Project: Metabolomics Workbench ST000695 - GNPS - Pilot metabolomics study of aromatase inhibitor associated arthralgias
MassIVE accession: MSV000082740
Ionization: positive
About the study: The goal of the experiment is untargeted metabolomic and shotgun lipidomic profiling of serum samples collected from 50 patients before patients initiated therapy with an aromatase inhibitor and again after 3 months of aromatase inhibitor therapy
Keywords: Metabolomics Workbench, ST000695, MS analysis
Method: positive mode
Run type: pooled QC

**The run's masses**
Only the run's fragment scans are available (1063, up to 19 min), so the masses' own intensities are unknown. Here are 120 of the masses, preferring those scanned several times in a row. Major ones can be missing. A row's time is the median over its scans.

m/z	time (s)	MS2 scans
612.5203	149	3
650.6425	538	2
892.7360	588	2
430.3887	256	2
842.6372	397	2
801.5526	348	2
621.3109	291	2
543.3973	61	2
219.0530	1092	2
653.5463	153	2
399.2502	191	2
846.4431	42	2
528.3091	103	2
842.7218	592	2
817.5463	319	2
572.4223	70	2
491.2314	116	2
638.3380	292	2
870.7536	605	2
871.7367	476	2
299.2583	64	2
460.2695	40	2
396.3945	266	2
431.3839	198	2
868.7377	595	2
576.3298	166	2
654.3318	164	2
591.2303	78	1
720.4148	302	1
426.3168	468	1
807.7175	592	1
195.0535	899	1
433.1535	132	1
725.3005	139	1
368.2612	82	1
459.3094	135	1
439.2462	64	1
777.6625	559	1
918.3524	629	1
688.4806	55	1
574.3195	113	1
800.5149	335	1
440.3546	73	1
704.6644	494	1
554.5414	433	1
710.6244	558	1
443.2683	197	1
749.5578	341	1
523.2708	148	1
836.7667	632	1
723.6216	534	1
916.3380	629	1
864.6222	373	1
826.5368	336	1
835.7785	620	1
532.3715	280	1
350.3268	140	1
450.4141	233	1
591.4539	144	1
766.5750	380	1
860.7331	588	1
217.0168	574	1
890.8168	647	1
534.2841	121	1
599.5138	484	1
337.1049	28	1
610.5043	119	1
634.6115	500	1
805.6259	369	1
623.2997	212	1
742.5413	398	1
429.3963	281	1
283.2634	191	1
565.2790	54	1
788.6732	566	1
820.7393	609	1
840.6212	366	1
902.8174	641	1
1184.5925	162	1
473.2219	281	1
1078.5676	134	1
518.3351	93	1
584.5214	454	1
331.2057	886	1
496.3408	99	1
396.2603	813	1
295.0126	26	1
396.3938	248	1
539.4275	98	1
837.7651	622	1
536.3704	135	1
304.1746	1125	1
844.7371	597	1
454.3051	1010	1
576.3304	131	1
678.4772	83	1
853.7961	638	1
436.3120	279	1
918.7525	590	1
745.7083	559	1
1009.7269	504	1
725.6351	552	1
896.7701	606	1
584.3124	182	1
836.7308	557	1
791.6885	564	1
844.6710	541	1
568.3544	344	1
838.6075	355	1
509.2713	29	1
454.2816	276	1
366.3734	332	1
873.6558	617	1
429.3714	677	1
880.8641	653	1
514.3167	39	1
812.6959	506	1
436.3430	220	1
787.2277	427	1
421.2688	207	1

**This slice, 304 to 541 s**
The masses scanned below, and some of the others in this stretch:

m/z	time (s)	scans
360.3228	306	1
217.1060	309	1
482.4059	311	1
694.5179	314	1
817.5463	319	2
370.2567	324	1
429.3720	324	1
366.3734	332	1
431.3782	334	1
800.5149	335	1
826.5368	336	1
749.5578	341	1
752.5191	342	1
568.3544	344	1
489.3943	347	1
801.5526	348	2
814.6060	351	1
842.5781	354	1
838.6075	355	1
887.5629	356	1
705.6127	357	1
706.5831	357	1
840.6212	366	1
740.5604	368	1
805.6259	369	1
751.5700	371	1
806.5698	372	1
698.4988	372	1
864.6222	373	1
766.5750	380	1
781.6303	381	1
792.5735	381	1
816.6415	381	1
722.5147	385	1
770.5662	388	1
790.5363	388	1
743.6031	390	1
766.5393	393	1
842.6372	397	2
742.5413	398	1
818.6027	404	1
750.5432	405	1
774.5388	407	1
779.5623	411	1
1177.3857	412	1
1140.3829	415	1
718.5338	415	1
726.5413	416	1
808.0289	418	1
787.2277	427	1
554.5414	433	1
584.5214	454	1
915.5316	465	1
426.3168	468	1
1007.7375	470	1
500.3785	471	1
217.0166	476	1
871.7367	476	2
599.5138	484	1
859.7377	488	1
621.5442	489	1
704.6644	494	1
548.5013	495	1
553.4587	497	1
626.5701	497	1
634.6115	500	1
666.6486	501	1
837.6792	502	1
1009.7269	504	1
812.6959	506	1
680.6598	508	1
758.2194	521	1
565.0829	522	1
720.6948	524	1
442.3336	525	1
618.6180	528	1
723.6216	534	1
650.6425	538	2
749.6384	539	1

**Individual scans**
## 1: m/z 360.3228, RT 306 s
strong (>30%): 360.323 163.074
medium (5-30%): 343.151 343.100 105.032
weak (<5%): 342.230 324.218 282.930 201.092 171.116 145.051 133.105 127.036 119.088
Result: Best ion formula, uncertain: C22H43NNaO+. This ion alone may not settle the call.

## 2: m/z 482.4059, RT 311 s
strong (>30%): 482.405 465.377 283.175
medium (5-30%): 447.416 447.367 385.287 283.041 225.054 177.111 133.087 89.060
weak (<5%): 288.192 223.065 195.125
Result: C25H56NO7+; most likely C25H52O7 as [M+NH4]+. No structure assigned. Likely class: Organooxygen compounds.
Peaks: 283.175 C12H27O7+ loss of C13H29N; 447.367 C25H51O6+ loss of H2O + NH3; 465.377 C25H53O7+ loss of NH3; 482.405 C25H56NO7+ precursor
Chance of each structure for C25H52O7 [M+NH4]+: CCCCCCCCCCCCCOCCOCCOCCOCCOCCOCCO (19%); CCCCCCCCCCCC(C)OCCOCCOCCOCCOCCOCCO (in silico) (10%); none of these (71%)

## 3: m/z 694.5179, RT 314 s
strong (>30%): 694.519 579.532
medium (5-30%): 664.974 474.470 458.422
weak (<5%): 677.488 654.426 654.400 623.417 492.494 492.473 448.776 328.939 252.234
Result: Tentatively the lipid HexCer 32:1;O2 (C38H73NO8, [M+Na]+). A better scan would help confirm this.
Peaks: 252.234 C16H30NO+; 458.422 C27H56NO4+; 474.470 C32H60NO+; 492.473 C30H63NNaO2+; 694.519 C38H73NNaO8+ precursor

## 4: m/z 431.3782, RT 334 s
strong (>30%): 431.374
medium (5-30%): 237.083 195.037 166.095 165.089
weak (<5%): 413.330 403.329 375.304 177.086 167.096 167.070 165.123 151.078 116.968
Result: Low-mass fragments fit 165.123 C6H17N2O3+.

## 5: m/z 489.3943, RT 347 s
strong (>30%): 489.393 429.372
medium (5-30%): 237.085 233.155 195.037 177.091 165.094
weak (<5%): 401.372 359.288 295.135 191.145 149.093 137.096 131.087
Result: The ion is C31H53O4+. A better scan would help confirm this.
Peaks: 137.096 C9H13O+; 177.091 C11H13O2+; 233.155 C15H21O2+; 429.372 C29H49O2+ loss of C2H4O2; 489.393 C31H53O4+ precursor

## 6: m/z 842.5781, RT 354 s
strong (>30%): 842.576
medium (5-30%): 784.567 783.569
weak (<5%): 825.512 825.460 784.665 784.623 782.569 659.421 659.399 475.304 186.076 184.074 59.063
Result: Best ion formula, uncertain: C50H76N5O6+. This ion alone may not settle the call.
Peaks: 659.421 C39H55N4O5+ loss of C11H21NO; 784.567 C49H74N3O5+ loss of CH2N2O; 842.576 C50H76N5O6+ precursor

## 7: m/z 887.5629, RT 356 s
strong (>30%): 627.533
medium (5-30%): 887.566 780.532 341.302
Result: Tentatively the lipid PI 38:4 (C47H83O13P, [M+H]+).
Peaks: 627.533 C41H71O4+; 887.566 C47H84O13P+ precursor

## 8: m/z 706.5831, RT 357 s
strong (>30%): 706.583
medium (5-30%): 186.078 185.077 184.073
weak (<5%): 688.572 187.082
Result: Candidate ion formulas, none certain: C38H81N3O6P+ 0.45.

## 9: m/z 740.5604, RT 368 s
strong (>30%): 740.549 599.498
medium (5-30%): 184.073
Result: The ion is C42H79NO7P+.
Peaks: 184.073 C5H15NO4P+

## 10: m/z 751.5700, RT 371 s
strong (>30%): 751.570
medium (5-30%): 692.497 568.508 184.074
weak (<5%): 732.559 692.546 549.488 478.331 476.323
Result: [M+Na]+ of SM 36:2;O2, C41H81N2O6P.
Peaks: 478.331 C24H49NO6P+; 692.497 C38H72NNaO6P+ loss of C3H9N; 751.570 C41H81N2NaO6P+ precursor

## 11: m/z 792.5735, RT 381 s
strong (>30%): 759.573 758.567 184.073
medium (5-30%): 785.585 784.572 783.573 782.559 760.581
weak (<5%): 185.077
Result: Best ion formula, uncertain: C42H83NO10P+. This spectrum alone may not be enough to confirm it.

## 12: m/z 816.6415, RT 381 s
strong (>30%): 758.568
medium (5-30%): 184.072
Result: Best ion formula, uncertain: C46H91NO8P+.
Peaks: 184.072 C5H15NO4P+; 758.568 C42H81NO8P+ loss of C4H10

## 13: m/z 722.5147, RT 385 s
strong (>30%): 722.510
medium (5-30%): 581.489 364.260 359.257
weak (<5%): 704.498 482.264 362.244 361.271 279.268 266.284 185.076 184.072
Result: The ion is C41H73NO7P+. Likely class: Glycerophospholipids.
Peaks: 184.072 C5H15NO4P+; 266.284 C18H36N+; 279.268 C19H35O+; 359.257 C23H35O3+; 364.260 C18H39NO4P+; 482.264 C25H41NO6P+; 722.510 C41H73NO7P+ precursor

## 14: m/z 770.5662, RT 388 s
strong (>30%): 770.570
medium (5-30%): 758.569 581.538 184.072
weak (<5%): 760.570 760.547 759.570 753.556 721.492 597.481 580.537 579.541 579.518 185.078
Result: Precursor ion composition C43H81NO8P+; no structure assigned.
Peaks: 184.072 C5H15NO4P+; 770.570 C43H81NO8P+ precursor

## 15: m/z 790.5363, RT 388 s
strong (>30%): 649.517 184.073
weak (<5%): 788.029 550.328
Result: The ion is C45H77NO8P+. Likely class: Glycerophospholipids.
Peaks: 184.073 C5H15NO4P+

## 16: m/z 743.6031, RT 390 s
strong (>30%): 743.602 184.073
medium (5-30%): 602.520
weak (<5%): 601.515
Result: [M+H]+ of SM 37:2;O2, C42H83N2O6P (rule-based lipid annotation).
Peaks: 184.073 C5H15NO4P+; 743.602 C42H84N2O6P+ precursor

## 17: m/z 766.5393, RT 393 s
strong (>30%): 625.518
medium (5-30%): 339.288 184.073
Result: The ion is C43H77NO8P+. Likely class: Glycerophospholipids.
Peaks: 184.073 C5H15NO4P+; 339.288 C21H39O3+; 625.518 C41H69O4+ loss of C2H8NO4P

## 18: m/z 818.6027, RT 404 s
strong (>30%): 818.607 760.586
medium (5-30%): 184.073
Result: Best ion formula, uncertain: C48H85NO7P+. A better scan would help confirm this.

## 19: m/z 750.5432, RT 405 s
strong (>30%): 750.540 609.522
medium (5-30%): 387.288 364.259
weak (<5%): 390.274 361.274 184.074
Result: The ion is C43H77NO7P+.

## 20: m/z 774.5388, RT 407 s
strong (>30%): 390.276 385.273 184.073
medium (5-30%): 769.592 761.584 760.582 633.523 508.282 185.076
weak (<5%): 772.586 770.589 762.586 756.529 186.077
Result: The ion is C45H77NO7P+. Likely class: Glycerophospholipids.
Peaks: 184.073 C5H15NO4P+; 390.276 C20H41NO4P+; 508.282 C27H43NO6P+

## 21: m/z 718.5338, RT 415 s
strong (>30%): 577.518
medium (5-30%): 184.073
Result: Best ion formula, uncertain: C39H77NO8P+. Likely class: Glycerophospholipids.
Peaks: 184.073 C5H15NO4P+; 577.518 C37H69O4+ loss of C2H8NO4P

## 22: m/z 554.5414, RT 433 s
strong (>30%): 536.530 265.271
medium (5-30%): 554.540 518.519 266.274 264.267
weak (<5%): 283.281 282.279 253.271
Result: Best ion formula, uncertain: C35H70NO3+. What was isolated is the M+2 isotope of that ion.

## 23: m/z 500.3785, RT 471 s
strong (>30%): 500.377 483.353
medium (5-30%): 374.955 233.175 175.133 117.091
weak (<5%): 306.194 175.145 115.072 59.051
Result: Tentatively PPG (8), CC(O)COC(C)COC(C)COC(C)COC(C)COC(C)COC(C)COC(C)CO or a related isomer (C24H50O9, [M+NH4]+). Likely class: Organooxygen compounds.
Peaks: 117.091 C6H13O2+; 175.133 C9H19O3+; 233.175 C12H25O4+; 483.353 C24H51O9+ loss of NH3; 500.377 C24H54NO9+ precursor
Chance of each structure for C24H50O9 [M+NH4]+: PPG (8), CC(O)COC(C)COC(C)COC(C)COC(C)COC(C)COC(C)COC(C)CO (10%); CC(O)COC(C)COC(C)COC(C)COCC(C)OCC(C)OCC(C)OCC(C)O (7%); OCCCOCCCOCCCOCCCOCCCOCCCOCCCOCCCO (6%); none of these (77%)

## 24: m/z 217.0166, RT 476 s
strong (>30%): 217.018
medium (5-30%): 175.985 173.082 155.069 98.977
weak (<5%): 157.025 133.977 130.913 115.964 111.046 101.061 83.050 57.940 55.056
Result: Low-mass fragments fit 83.050 C5H7O+.

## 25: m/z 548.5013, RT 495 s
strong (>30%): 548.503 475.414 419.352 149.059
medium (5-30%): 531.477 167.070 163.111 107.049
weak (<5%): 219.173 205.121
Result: [M+NH4]+ of C35H62O3; probably Irganox 1076, CCCCCCCCCCCCCCCCCCOC(=O)CCc1cc(C(C)(C)C)c(O)c(C(C)(C)C)c1 or a near isomer. Likely class: Fatty Acyls.
Peaks: 107.049 C7H7O+; 149.059 C9H9O2+; 163.111 C11H15O+; 167.070 C9H11O3+; 419.352 C27H47O3+ loss of C8H19N; 475.414 C31H55O3+ loss of C4H11N; 531.477 C35H63O3+ loss of NH3; 548.503 C35H66NO3+ precursor

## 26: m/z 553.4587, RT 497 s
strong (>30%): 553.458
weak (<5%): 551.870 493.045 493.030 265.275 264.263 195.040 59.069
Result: Appears at about the same time as scan 25, and the two masses fit one molecule, C35H62O3, as [M+NH4]+ there and [M+Na]+ here. So this ion is probably C35H62NaO3+.

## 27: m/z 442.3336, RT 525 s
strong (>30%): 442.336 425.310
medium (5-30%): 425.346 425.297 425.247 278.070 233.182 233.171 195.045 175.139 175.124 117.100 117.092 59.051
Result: Best ion formula, uncertain: C21H48NO8+. A better scan would help confirm this.

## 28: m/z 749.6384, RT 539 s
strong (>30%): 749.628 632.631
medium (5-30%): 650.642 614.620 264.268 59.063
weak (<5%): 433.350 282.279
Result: Candidate ion formulas, none certain: C45H85N2O6+ 0.17.

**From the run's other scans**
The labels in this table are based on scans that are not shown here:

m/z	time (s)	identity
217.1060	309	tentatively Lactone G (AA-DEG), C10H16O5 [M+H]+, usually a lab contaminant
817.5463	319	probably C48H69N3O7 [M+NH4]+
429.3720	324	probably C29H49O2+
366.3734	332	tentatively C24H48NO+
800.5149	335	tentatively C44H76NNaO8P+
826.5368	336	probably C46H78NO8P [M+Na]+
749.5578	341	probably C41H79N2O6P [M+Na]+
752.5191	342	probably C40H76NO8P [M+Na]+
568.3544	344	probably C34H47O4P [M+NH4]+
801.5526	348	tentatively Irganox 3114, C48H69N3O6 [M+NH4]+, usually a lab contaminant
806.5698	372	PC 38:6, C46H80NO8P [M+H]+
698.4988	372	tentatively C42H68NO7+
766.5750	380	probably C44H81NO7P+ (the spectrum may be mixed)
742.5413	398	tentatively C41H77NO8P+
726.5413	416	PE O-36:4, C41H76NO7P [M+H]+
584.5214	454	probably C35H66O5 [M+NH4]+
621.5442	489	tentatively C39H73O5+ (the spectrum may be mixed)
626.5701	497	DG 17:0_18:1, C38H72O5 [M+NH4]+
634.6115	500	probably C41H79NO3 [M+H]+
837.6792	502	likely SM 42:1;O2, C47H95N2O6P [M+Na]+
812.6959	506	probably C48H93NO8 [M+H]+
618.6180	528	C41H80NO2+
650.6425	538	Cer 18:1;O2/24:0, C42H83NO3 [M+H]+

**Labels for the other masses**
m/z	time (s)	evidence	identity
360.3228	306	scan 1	tentatively C22H43NNaO+
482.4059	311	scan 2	probably C25H52O7 [M+NH4]+
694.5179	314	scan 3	tentatively HexCer 32:1;O2, C38H73NO8 [M+Na]+
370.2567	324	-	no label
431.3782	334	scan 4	no label
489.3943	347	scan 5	probably C31H53O4+
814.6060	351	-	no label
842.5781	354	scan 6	tentatively C50H76N5O6+
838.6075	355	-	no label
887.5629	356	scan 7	tentatively PI 38:4, C47H83O13P [M+H]+
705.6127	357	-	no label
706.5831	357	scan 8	no label
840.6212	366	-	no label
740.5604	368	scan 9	C42H79NO7P+
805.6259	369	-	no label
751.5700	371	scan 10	SM 36:2;O2, C41H81N2O6P [M+Na]+
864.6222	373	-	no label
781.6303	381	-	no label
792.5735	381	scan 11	tentatively C42H83NO10P+
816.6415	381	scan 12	tentatively C46H91NO8P+
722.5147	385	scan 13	C41H73NO7P+
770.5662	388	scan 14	C43H81NO8P+
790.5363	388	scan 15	C45H77NO8P+
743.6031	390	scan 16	SM 37:2;O2, C42H83N2O6P [M+H]+
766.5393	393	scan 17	C43H77NO8P+
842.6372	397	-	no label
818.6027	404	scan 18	tentatively C48H85NO7P+
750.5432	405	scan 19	probably C43H77NO7P+
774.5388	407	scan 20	C45H77NO7P+
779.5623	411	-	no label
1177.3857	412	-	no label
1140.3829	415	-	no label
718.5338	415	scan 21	tentatively C39H77NO8P+
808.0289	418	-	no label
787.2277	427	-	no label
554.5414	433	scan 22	perhaps an isotope peak of C35H70NO3+
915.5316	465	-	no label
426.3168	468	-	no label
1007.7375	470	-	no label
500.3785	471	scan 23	tentatively PPG (8) or an isomer, C24H50O9 [M+NH4]+, usually a lab contaminant
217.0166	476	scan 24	no label
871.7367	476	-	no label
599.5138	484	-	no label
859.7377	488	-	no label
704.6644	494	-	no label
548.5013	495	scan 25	likely Irganox 1076 or an isomer, C35H62O3 [M+NH4]+, usually a lab contaminant
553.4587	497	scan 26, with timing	probably [M+Na]+ of the molecule that gives 548.5013 (likely Irganox 1076 or an isomer), usually a lab contaminant
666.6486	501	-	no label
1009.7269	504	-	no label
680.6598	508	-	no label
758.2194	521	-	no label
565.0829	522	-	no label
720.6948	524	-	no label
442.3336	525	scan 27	tentatively C21H48NO8+
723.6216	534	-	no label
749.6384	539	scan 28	no label

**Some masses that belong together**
- At 495 s, 2 masses probably come from one molecule, likely Irganox 1076 or an isomer (C35H62O3), usually a lab contaminant: 548.5013 [M+NH4]+ and 553.4587 [M+Na]+.